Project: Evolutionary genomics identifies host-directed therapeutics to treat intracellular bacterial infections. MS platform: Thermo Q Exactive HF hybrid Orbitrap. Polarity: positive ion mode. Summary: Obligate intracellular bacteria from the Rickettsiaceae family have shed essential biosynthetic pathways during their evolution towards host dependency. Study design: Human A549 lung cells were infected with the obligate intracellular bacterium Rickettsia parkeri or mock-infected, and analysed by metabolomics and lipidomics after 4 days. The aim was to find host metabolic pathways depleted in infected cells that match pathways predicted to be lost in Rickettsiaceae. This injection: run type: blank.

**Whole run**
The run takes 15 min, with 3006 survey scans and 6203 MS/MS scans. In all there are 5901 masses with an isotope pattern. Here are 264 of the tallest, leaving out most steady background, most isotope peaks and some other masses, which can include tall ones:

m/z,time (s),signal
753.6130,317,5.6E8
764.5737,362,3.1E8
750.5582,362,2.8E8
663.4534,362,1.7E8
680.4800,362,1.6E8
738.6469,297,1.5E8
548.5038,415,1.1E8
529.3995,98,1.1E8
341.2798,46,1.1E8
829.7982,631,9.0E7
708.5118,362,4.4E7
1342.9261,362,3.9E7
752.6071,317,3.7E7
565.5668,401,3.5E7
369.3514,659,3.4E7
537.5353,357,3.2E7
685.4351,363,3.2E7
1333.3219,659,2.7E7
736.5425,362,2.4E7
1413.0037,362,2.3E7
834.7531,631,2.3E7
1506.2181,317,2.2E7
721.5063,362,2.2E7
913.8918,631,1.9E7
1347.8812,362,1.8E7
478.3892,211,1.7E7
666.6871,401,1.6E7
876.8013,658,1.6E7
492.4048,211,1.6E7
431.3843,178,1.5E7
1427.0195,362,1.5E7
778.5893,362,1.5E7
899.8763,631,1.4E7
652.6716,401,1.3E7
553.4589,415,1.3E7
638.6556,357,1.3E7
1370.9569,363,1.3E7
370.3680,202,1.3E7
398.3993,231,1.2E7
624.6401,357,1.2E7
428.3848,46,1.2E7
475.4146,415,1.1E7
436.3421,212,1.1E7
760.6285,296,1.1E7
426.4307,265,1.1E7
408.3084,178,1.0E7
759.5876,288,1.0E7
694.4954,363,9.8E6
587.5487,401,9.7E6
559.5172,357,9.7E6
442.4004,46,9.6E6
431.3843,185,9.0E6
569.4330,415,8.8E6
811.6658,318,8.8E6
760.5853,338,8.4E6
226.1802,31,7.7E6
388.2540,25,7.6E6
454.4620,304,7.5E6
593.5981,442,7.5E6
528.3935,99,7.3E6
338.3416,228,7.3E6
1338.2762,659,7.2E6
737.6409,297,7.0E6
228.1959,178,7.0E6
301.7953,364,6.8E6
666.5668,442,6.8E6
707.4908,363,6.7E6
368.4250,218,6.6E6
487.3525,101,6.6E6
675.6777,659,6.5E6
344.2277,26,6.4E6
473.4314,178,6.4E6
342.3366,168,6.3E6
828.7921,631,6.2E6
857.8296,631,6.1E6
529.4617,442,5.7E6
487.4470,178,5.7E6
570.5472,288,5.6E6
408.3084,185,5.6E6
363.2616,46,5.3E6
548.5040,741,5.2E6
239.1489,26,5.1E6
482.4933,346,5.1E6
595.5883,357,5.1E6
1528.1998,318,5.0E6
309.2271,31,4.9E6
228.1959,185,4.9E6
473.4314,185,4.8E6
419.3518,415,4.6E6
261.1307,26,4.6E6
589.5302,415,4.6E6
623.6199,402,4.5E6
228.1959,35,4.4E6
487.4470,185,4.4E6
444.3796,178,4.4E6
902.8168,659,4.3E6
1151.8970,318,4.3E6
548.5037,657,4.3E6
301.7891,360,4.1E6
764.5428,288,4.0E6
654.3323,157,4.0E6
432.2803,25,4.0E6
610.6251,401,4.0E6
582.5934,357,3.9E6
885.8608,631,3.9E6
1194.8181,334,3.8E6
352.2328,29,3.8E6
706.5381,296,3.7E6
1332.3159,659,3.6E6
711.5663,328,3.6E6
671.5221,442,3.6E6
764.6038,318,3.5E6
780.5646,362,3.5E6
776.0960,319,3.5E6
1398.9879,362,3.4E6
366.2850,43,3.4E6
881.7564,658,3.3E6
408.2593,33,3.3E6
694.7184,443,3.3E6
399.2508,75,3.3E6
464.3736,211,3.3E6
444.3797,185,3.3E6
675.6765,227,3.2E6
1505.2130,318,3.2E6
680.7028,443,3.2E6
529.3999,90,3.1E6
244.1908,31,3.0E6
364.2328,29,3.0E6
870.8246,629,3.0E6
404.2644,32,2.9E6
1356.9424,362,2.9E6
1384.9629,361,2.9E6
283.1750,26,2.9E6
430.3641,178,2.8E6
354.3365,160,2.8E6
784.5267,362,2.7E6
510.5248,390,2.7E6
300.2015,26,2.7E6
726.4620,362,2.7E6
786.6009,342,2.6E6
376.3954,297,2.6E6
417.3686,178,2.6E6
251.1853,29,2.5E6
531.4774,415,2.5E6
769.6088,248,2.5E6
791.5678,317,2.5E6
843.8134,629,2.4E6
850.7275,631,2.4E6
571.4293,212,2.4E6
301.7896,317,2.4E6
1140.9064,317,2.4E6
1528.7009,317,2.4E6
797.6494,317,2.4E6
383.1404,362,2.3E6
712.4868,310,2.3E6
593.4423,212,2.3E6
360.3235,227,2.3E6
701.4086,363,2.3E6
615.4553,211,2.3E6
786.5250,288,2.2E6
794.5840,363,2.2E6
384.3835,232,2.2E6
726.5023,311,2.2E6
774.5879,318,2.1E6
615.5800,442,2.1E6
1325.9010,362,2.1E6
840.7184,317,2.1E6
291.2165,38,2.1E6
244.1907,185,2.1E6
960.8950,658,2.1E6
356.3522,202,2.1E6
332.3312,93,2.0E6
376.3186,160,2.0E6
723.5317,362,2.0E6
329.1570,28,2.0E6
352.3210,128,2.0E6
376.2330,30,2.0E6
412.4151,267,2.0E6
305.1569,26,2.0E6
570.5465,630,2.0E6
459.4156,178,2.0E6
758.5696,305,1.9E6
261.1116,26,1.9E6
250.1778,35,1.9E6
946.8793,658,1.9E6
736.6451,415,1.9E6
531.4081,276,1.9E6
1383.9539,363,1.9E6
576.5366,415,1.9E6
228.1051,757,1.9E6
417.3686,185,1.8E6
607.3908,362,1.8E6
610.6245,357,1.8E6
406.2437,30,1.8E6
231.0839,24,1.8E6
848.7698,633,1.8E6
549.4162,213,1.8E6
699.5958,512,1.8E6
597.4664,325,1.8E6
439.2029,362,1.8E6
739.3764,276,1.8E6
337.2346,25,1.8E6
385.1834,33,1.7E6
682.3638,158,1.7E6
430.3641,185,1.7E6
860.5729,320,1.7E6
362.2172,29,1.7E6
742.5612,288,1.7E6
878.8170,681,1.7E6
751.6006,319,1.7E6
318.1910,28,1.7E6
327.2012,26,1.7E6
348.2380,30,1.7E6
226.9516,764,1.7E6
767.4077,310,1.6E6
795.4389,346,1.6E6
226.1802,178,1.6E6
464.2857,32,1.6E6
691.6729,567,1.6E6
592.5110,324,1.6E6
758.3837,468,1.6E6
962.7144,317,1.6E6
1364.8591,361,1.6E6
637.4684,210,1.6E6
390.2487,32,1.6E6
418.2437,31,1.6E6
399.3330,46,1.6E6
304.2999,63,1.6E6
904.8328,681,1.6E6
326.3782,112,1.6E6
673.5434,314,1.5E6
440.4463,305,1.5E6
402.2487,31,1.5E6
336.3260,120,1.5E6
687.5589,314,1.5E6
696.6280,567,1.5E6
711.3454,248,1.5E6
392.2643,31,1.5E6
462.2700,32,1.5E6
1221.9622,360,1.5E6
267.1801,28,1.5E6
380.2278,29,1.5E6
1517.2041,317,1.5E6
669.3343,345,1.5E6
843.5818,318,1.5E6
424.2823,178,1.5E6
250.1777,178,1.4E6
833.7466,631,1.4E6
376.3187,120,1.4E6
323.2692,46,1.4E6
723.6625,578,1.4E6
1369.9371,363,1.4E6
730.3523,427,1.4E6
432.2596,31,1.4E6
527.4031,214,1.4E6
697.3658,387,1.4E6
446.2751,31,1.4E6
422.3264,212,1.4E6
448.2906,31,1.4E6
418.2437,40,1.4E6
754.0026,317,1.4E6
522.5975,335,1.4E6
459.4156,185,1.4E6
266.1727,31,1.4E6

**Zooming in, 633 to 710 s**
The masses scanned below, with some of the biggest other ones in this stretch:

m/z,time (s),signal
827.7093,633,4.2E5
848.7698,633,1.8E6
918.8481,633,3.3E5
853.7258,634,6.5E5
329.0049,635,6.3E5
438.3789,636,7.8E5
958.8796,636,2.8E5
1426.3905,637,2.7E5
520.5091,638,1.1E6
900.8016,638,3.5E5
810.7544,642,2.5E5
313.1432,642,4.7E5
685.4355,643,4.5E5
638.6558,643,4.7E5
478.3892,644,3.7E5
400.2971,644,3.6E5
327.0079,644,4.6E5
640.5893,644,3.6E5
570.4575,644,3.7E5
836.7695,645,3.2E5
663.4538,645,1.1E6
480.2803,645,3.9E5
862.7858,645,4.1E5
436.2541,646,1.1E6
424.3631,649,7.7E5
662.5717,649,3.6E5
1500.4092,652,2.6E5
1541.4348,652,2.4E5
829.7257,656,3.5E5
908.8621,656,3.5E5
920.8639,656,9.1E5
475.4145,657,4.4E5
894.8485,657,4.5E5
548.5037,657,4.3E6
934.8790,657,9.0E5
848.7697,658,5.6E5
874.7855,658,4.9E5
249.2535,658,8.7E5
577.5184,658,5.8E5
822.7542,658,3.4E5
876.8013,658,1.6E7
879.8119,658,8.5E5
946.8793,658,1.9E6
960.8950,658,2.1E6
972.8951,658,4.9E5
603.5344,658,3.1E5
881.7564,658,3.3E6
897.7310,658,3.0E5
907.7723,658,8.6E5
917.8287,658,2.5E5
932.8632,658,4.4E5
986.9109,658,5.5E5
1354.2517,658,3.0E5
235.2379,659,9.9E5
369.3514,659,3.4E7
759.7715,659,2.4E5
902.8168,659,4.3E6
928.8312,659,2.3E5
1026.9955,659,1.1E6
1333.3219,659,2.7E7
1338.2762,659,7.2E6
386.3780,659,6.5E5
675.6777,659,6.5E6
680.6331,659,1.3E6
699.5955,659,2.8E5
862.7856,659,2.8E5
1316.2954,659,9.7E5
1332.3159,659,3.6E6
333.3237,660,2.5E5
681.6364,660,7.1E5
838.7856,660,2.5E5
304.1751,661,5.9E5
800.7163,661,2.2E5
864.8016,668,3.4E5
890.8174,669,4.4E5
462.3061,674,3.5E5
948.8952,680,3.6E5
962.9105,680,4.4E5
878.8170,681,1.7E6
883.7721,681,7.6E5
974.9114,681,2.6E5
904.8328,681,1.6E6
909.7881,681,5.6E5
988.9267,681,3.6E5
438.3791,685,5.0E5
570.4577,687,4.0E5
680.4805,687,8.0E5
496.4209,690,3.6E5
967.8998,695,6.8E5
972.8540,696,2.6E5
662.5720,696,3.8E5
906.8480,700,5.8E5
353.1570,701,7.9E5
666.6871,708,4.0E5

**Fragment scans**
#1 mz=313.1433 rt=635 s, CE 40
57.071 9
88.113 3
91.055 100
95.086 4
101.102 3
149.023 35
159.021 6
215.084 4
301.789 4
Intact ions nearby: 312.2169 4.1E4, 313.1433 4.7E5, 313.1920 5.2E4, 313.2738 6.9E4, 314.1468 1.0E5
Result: [M+H]+ of C19H20O4; probably Benzyl butyl phthalate, CCCCOC(=O)c1ccccc1C(=O)OCc1ccccc1 or a near isomer. Confidence 0.82. Class: Benzene and substituted derivatives.
Peak formulas, by exact mass: m/z 149.023 C8H5O3+ | m/z 91.055 C7H7+ | m/z 57.071 C4H9+

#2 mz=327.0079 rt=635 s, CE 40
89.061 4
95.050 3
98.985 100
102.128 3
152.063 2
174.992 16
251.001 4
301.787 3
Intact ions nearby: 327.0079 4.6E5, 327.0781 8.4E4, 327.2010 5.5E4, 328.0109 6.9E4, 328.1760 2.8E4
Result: Ion formula probably C9H19Cl3O4P+. Confidence 0.88.

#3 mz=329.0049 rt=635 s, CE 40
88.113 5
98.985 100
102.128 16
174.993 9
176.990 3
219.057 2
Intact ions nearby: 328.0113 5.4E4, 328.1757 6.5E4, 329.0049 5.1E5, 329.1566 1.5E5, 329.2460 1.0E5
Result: Ion formula probably C9H19Cl3O4P+. Confidence 0.86. Class: Organic phosphoric acids and derivatives. What was isolated is the M+2 isotope of that ion.

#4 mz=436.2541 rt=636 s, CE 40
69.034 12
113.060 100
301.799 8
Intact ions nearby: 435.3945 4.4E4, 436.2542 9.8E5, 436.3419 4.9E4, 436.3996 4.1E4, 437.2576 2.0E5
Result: Tentatively C=C(C)C(=O)OCCOCCOCCOCCOCCOCCOC(=O)C(=C)C or a related isomer (C20H34O9, [M+NH4]+). Confidence 0.52. Class: Carboxylic acids and derivatives.
Peak formulas, by exact mass: m/z 113.060 C6H9O2+ | m/z 69.034 C4H5O+
Ranked candidates for C20H34O9 [M+NH4]+: C=C(C)C(=O)OCCOCCOCCOCCOCCOCCOC(=O)C(=C)C (37%) | something else (63%)

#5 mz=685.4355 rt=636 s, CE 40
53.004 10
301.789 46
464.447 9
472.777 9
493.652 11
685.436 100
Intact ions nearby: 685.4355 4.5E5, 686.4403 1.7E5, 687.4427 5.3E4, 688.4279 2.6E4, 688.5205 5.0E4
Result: The ion is C42H63NaO4P+. This ion alone may not settle the call.

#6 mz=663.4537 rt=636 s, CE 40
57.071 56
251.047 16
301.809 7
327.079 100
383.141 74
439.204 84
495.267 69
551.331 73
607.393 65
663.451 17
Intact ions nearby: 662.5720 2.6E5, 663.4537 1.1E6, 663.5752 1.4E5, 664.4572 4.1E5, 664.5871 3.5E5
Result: Unassigned.

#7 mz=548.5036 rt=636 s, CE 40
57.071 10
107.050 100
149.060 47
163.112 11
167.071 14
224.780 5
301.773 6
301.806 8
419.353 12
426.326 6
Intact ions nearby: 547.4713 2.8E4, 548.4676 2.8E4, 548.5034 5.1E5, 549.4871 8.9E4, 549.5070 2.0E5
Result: [M+NH4]+ of C35H62O3; probably Irganox 1076, CCCCCCCCCCCCCCCCCCOC(=O)CCc1cc(C(C)(C)C)c(O)c(C(C)(C)C)c1 or a near isomer. Confidence 0.77. Class: Fatty Acyls.
Peak formulas, by exact mass: m/z 167.071 C9H11O3+ | m/z 163.112 C11H15O+ | m/z 149.060 C9H9O2+ | m/z 107.050 C7H7O+ | m/z 57.071 C4H9+

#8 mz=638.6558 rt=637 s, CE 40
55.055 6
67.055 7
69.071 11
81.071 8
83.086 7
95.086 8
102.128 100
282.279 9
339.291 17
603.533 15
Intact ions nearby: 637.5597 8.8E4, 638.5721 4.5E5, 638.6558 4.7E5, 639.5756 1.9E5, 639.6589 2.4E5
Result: Ranked ion formulas (unconfirmed): C40H84N3O2+ 0.19. Fragments with one fitting formula: 102.128 C6H16N+, 95.086 C7H11+, 83.086 C6H11+, 67.055 C5H7+.

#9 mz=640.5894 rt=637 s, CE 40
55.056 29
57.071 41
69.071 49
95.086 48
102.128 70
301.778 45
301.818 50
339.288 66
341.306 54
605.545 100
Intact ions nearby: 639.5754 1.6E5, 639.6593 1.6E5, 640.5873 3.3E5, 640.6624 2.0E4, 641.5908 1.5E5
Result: Ion formula probably C39H78NO5+. A better scan would help confirm this.

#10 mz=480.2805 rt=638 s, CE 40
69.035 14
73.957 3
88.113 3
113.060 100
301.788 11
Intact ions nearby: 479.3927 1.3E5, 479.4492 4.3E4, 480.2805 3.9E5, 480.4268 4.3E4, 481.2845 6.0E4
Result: Tentatively C=C(C)C(=O)OCCOCCOCCOCCOCCOCCOCCOC(=O)C(=C)C (C22H38O10, [M+NH4]+). Confidence 0.55. Class: Carboxylic acids and derivatives.
Peak formulas, by exact mass: m/z 113.060 C6H9O2+ | m/z 69.035 C4H5O+
Ranked candidates for C22H38O10 [M+NH4]+: C=C(C)C(=O)OCCOCCOCCOCCOCCOCCOCCOC(=O)C(=C)C (55%) | something else (45%)

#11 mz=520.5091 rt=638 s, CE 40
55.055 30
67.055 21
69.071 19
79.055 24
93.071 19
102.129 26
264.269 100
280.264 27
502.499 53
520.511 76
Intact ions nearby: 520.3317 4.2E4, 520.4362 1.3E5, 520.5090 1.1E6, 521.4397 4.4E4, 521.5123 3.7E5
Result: The ion is C34H66NO2+. Confidence 0.99.
Peak formulas, by exact mass: m/z 520.511 C34H66NO2+ (precursor) | m/z 102.129 C6H16N+ | m/z 93.071 C7H9+ | m/z 79.055 C6H7+ | m/z 69.071 C5H9+ | m/z 67.055 C5H7+ | m/z 55.055 C4H7+

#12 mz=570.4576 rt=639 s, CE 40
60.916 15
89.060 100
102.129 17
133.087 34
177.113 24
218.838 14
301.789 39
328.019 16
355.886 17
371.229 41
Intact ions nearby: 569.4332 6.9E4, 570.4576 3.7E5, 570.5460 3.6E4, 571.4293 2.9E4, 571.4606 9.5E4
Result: Ion C29H64NO9+, likely [M+NH4]+ of C29H60O9; structure open. Confidence 0.89. Class: Organooxygen compounds.
Peak formulas, by exact mass: m/z 371.229 C16H35O9+ | m/z 177.113 C8H17O4+ | m/z 133.087 C6H13O3+ | m/z 89.060 C4H9O2+
Ranked candidates for C29H60O9 [M+NH4]+: CCCCCCCCCCCC(C)OCCOCCOCCOCCOCCOCCOCCOCCO (26%) | CCCCCCCCCCCCCOCCOCCOCCOCCOCCOCCOCCOCCO (14%) | CCCCCCCCCCC(CC)OCCOCCOCCOCCOCCOCCOCCOCCO (in silico) (4%) | CCCCCCC(CCCCCC)OCCOCCOCCOCCOCCOCCOCCOCCO (in silico) (3%) | something else (53%)

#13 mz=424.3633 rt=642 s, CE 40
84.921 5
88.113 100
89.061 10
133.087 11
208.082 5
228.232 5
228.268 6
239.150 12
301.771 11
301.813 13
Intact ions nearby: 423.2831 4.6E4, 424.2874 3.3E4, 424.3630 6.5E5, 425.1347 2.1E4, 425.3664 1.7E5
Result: Ion formula probably C22H50NO6+. Confidence 0.85. Class: Organooxygen compounds. A better scan would help confirm this.
Peak formulas, by exact mass: m/z 239.150 C10H23O6+

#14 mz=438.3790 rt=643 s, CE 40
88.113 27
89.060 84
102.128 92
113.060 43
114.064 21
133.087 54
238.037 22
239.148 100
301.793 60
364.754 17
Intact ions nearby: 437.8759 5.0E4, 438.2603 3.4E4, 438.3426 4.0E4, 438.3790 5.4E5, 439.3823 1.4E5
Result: Ion formula probably C23H52NO6+. Confidence 0.75. Class: Organooxygen compounds.
Peak formulas, by exact mass: m/z 113.060 C6H9O2+

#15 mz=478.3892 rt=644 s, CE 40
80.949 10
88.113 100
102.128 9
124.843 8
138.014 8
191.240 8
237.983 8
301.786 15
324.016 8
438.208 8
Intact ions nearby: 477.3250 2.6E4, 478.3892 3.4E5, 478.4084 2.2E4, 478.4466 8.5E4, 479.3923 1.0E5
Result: Ion formula probably C29H52NO4+. Confidence 0.74. Class: Steroids and steroid derivatives.
Peak formulas, by exact mass: m/z 102.128 C6H16N+ | m/z 88.113 C5H14N+

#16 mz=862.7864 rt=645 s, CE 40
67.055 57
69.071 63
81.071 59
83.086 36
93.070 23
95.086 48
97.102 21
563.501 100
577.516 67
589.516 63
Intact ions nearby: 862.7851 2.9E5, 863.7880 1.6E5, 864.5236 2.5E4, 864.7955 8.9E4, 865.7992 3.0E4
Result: The ion is C54H104NO6+. Confidence 0.99. Class: Glycerolipids.
Peak formulas, by exact mass: m/z 97.102 C7H13+ | m/z 95.086 C7H11+ | m/z 93.070 C7H9+ | m/z 83.086 C6H11+ | m/z 81.071 C6H9+ | m/z 69.071 C5H9+ | m/z 67.055 C5H7+

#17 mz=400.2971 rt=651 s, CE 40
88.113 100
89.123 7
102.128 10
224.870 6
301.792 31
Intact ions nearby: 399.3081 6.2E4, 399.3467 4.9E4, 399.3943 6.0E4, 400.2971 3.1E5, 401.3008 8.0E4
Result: Fragments with one fitting formula: 102.128 C6H16N+, 88.113 C5H14N+.

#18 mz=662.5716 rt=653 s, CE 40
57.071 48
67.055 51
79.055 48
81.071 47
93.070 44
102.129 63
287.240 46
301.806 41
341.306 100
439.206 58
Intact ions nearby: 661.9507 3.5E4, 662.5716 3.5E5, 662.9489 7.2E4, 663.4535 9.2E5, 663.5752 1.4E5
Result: The ion is C41H76NO5+. Confidence 0.97.
Peak formulas, by exact mass: m/z 341.306 C21H41O3+ | m/z 93.070 C7H9+ | m/z 81.071 C6H9+ | m/z 79.055 C6H7+ | m/z 67.055 C5H7+ | m/z 57.071 C4H9+

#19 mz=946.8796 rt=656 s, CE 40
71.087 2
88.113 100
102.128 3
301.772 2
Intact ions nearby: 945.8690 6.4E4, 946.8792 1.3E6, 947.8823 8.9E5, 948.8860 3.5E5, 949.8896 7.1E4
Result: The ion is C60H116NO6+. Confidence 0.93. Class: Glycerolipids.

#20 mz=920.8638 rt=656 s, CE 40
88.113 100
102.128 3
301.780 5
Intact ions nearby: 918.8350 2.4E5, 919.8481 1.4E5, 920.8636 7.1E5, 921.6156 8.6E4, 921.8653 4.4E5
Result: The ion is C58H114NO6+. Confidence 0.94.

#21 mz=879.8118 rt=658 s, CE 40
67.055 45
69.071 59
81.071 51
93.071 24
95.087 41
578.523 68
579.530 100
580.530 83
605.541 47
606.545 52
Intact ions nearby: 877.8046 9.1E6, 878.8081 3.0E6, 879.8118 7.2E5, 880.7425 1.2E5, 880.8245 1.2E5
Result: The ion is C54H107N2O6+. This ion alone may not settle the call.

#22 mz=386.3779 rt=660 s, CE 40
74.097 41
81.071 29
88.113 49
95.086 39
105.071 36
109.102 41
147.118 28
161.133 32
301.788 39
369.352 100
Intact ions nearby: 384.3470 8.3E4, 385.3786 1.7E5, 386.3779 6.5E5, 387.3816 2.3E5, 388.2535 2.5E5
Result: Ion formula probably C27H48N+. Confidence 0.80.
Peak formulas, by exact mass: m/z 161.133 C12H17+ | m/z 147.118 C11H15+ | m/z 109.102 C8H13+ | m/z 105.071 C8H9+ | m/z 95.086 C7H11+ | m/z 88.113 C5H14N+ | m/z 81.071 C6H9+ | m/z 74.097 C4H12N+
Ranked candidates for C27H47N [M+H]+: CC(C)CCCC(C)C1CCC2C3CC=C4CC(N)CCC4(C)C3CCC12C (34%) | CC(C)CCCC(C)C1CCC2C3CCC4CC(N)C=CC4(C)C3CCC12C (7%) | CC(C)CCCC(C)C1CCC2C3CCC4CC5NC5CC4(C)C3CCC12C (7%) | CC(C)CCCC(C)C1CCC2C3CC(N)C45CC4CCC5(C)C3CCC12C (5%) | something else (47%)

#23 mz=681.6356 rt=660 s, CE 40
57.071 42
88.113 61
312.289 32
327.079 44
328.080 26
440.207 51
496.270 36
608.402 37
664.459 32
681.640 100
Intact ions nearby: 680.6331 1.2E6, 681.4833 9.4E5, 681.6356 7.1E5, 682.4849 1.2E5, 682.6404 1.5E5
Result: Fragments with one fitting formula: 88.113 C5H14N+, 57.071 C4H9+. The spectrum may be mixed.

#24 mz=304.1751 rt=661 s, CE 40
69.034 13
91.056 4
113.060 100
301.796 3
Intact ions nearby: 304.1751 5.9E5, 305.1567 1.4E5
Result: Likely C=C(C)C(=O)OCCOCCOCCOC(=O)C(=C)C (C14H22O6, [M+NH4]+). Confidence 0.75. Class: Carboxylic acids and derivatives.
Peak formulas, by exact mass: m/z 113.060 C6H9O2+ from *CCOC(=O)C(=C)C | m/z 69.034 C4H5O+ from *C(=O)C(=C)C
Ranked candidates for C14H22O6 [M+NH4]+: C=C(C)C(=O)OCCOCCOCCOC(=O)C(=C)C (75%) | something else (25%)

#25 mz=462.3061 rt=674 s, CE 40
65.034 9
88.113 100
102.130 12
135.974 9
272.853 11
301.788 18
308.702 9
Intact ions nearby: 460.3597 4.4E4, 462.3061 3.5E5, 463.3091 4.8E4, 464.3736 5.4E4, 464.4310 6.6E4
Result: Ranked ion formulas (unconfirmed): C23H44NO8+ 0.16. Fragments with one fitting formula: 88.113 C5H14N+.

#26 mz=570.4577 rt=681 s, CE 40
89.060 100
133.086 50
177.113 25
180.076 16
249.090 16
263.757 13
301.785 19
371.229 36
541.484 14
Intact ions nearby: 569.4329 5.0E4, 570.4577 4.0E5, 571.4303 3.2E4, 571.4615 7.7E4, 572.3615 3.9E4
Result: Ion C29H64NO9+, likely [M+NH4]+ of C29H60O9; structure open. Confidence 0.92. Class: Organooxygen compounds.
Peak formulas, by exact mass: m/z 371.229 C16H35O9+ | m/z 177.113 C8H17O4+ | m/z 133.086 C6H13O3+ | m/z 89.060 C4H9O2+
Ranked candidates for C29H60O9 [M+NH4]+: CCCCCCCCCCCC(C)OCCOCCOCCOCCOCCOCCOCCOCCO (26%) | CCCCCCCCCCCCCOCCOCCOCCOCCOCCOCCOCCOCCO (14%) | CCCCCCCCCCC(CC)OCCOCCOCCOCCOCCOCCOCCOCCO (in silico) (4%) | CCCCCCC(CCCCCC)OCCOCCOCCOCCOCCOCCOCCOCCO (in silico) (3%) | something else (53%)

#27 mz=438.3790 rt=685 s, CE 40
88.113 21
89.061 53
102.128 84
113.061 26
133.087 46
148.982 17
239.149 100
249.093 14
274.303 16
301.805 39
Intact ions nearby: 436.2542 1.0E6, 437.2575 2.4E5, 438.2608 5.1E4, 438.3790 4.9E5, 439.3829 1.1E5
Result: The ion is C23H52NO6+. A better scan would help confirm this.

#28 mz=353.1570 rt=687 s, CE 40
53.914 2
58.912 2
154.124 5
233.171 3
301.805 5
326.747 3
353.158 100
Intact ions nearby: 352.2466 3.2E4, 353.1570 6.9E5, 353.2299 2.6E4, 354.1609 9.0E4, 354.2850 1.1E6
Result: The ion is C16H26NaO7+. This ion alone may not settle the call.

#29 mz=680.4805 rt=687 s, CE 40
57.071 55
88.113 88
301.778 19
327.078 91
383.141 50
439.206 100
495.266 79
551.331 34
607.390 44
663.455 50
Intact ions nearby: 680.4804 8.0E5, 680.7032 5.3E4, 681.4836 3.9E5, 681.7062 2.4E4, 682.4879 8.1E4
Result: The ion is C42H67NO4P+. This ion alone may not settle the call.

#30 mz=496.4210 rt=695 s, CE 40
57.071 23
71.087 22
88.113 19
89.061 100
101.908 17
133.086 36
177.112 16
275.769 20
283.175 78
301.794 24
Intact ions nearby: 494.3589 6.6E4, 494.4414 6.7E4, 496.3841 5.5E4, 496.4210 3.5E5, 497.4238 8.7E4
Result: Ion formula probably C26H58NO7+. Confidence 0.68.
Peak formulas, by exact mass: m/z 71.087 C5H11+ | m/z 57.071 C4H9+
Ranked candidates for C26H54O7 [M+NH4]+: 3,6,9,12,15,18-Hexaoxadotriacontan-1-ol, CCCCCCCCCCCCCCOCCOCCOCCOCCOCCOCCO (29%) | something else (71%)

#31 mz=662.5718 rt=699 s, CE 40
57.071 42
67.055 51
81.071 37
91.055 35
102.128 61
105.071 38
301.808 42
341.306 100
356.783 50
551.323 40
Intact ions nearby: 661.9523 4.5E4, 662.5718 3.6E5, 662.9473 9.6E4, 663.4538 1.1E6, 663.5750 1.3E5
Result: The ion is C41H76NO5+. A better scan would help confirm this.

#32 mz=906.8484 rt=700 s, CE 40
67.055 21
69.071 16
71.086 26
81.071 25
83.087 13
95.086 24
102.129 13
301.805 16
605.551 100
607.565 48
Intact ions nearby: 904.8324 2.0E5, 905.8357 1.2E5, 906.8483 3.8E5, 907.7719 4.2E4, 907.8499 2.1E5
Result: The ion is C57H112NO6+.

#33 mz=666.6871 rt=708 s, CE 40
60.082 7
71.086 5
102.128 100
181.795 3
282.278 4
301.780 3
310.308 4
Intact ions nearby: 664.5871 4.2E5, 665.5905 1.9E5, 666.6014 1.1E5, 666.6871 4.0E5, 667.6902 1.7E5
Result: Ranked ion formulas (unconfirmed): C42H88N3O2+ 0.59. Assuming C42H88N3O2+: fragment formulas: 102.128 C6H16N+, 71.086 C5H11+, 60.082 C3H10N+.

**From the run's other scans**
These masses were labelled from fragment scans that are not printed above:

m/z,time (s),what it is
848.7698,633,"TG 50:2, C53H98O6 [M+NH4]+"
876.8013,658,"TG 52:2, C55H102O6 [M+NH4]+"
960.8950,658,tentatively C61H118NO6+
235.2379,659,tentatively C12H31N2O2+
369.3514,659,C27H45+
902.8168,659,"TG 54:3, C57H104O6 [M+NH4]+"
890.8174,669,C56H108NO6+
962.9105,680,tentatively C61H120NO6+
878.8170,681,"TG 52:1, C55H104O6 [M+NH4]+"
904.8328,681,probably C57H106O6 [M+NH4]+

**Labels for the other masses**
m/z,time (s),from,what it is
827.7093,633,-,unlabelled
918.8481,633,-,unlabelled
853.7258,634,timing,probably [M+Na]+ of the molecule that gives 848.7698 (TG 50:2)
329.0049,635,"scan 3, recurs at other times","perhaps an isotope peak of C9H19Cl3O4P+ (perhaps background, or a peak's tail)"
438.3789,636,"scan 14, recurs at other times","tentatively C23H52NO6+ (perhaps background, or a peak's tail)"
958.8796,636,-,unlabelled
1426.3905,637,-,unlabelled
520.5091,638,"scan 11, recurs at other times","C34H66NO2+ (perhaps background, or a peak's tail)"
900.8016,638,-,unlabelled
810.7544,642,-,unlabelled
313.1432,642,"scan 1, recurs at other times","likely Benzyl butyl phthalate or an isomer, C19H20O4 [M+H]+, usually a lab contaminant (perhaps background, or a peak's tail)"
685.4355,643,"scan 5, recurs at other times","probably C42H63NaO4P+ (perhaps background, or a peak's tail)"
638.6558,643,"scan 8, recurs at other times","unlabelled (perhaps background, or a peak's tail)"
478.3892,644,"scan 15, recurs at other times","tentatively C29H52NO4+ (perhaps background, or a peak's tail)"
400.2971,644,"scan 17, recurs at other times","unlabelled (perhaps background, or a peak's tail)"
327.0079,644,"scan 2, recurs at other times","tentatively C9H19Cl3O4P+ (perhaps background, or a peak's tail)"
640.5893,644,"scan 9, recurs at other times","tentatively C39H78NO5+ (perhaps background, or a peak's tail)"
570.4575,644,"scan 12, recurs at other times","probably C29H60O9 [M+NH4]+ (perhaps background, or a peak's tail)"
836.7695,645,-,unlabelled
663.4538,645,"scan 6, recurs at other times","unlabelled (perhaps background, or a peak's tail)"
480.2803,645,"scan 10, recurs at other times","tentatively C=C(C)C(=O)OCCOCCOCCOCCOCCOCCOCCOC(=O)C(=C)C, C22H38O10 [M+NH4]+, usually a lab contaminant (perhaps background, or a peak's tail)"
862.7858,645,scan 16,C54H104NO6+
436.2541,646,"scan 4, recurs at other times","tentatively C=C(C)C(=O)OCCOCCOCCOCCOCCOCCOC(=O)C(=C)C or an isomer, C20H34O9 [M+NH4]+, usually a lab contaminant (perhaps background, or a peak's tail)"
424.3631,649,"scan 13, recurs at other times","tentatively C22H50NO6+ (perhaps background, or a peak's tail)"
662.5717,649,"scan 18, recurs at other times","C41H76NO5+ (perhaps background, or a peak's tail)"
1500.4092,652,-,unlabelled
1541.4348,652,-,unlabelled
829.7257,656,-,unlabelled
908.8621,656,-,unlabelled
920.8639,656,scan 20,C58H114NO6+
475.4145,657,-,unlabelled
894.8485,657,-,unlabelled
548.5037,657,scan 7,"likely Irganox 1076 or an isomer, C35H62O3 [M+NH4]+, usually a lab contaminant"
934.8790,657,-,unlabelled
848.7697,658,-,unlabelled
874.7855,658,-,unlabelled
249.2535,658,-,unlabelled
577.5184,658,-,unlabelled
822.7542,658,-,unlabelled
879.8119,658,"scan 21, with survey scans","probably an isotope peak of 876.8013, and not the ion that its scan alone suggests"
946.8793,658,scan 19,C60H116NO6+
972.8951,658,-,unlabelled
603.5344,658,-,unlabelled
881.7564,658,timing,probably [M+Na]+ of the molecule that gives 876.8013 (TG 52:2)
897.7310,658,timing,probably [M+K]+ of the molecule that gives 876.8013 (TG 52:2)
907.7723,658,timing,probably [M+Na]+ of the molecule that gives 902.8168 (TG 54:3)
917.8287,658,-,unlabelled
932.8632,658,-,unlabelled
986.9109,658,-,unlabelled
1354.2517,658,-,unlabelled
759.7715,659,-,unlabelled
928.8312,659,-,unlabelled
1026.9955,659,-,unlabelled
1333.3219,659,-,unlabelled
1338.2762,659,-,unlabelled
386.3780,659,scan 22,tentatively C27H48N+
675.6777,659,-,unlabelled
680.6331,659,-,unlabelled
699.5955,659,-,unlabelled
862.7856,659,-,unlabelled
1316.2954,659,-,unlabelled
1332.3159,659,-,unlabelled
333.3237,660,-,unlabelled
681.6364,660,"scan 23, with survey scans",probably an isotope peak of 680.6331
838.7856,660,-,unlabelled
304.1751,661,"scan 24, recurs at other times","likely C=C(C)C(=O)OCCOCCOCCOC(=O)C(=C)C, C14H22O6 [M+NH4]+, usually a lab contaminant (perhaps background, or a peak's tail)"
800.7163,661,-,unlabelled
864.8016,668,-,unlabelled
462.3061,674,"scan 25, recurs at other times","unlabelled (perhaps background, or a peak's tail)"
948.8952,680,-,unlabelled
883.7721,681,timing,probably [M+Na]+ of the molecule that gives 878.8170 (TG 52:1)
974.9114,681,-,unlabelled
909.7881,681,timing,probably [M+Na]+ of the molecule that gives 904.8328 (C57H106O6)
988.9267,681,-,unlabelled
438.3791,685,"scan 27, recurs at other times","probably C23H52NO6+ (perhaps background, or a peak's tail)"
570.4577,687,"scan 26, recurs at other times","probably C29H60O9 [M+NH4]+ (perhaps background, or a peak's tail)"
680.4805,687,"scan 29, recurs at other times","probably C42H67NO4P+ (perhaps background, or a peak's tail)"
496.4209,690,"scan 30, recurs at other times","tentatively C26H58NO7+ (perhaps background, or a peak's tail)"
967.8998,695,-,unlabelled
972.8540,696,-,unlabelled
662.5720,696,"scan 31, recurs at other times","probably C41H76NO5+ (perhaps background, or a peak's tail)"
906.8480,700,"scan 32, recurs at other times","probably C57H112NO6+ (perhaps background, or a peak's tail)"
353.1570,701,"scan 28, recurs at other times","probably C16H26NaO7+ (perhaps background, or a peak's tail)"
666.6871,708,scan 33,unlabelled

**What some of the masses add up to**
- At 633 s, 2 masses probably come from one molecule, TG 50:2 (C53H98O6): 848.7698 [M+NH4]+ and 853.7258 [M+Na]+.
- At 658 s, 3 masses probably come from one molecule, TG 52:2 (C55H102O6): 876.8013 [M+NH4]+, 881.7564 [M+Na]+ and 897.7310 [M+K]+.
- At 659 s, 2 masses probably come from one molecule, TG 54:3 (C57H104O6): 902.8168 [M+NH4]+ and 907.7723 [M+Na]+.
- At 681 s, 2 masses probably come from one molecule, TG 52:1 (C55H104O6): 878.8170 [M+NH4]+ and 883.7721 [M+Na]+.
- At 681 s, 2 masses probably come from one molecule, C57H106O6: 904.8328 [M+NH4]+ and 909.7881 [M+Na]+.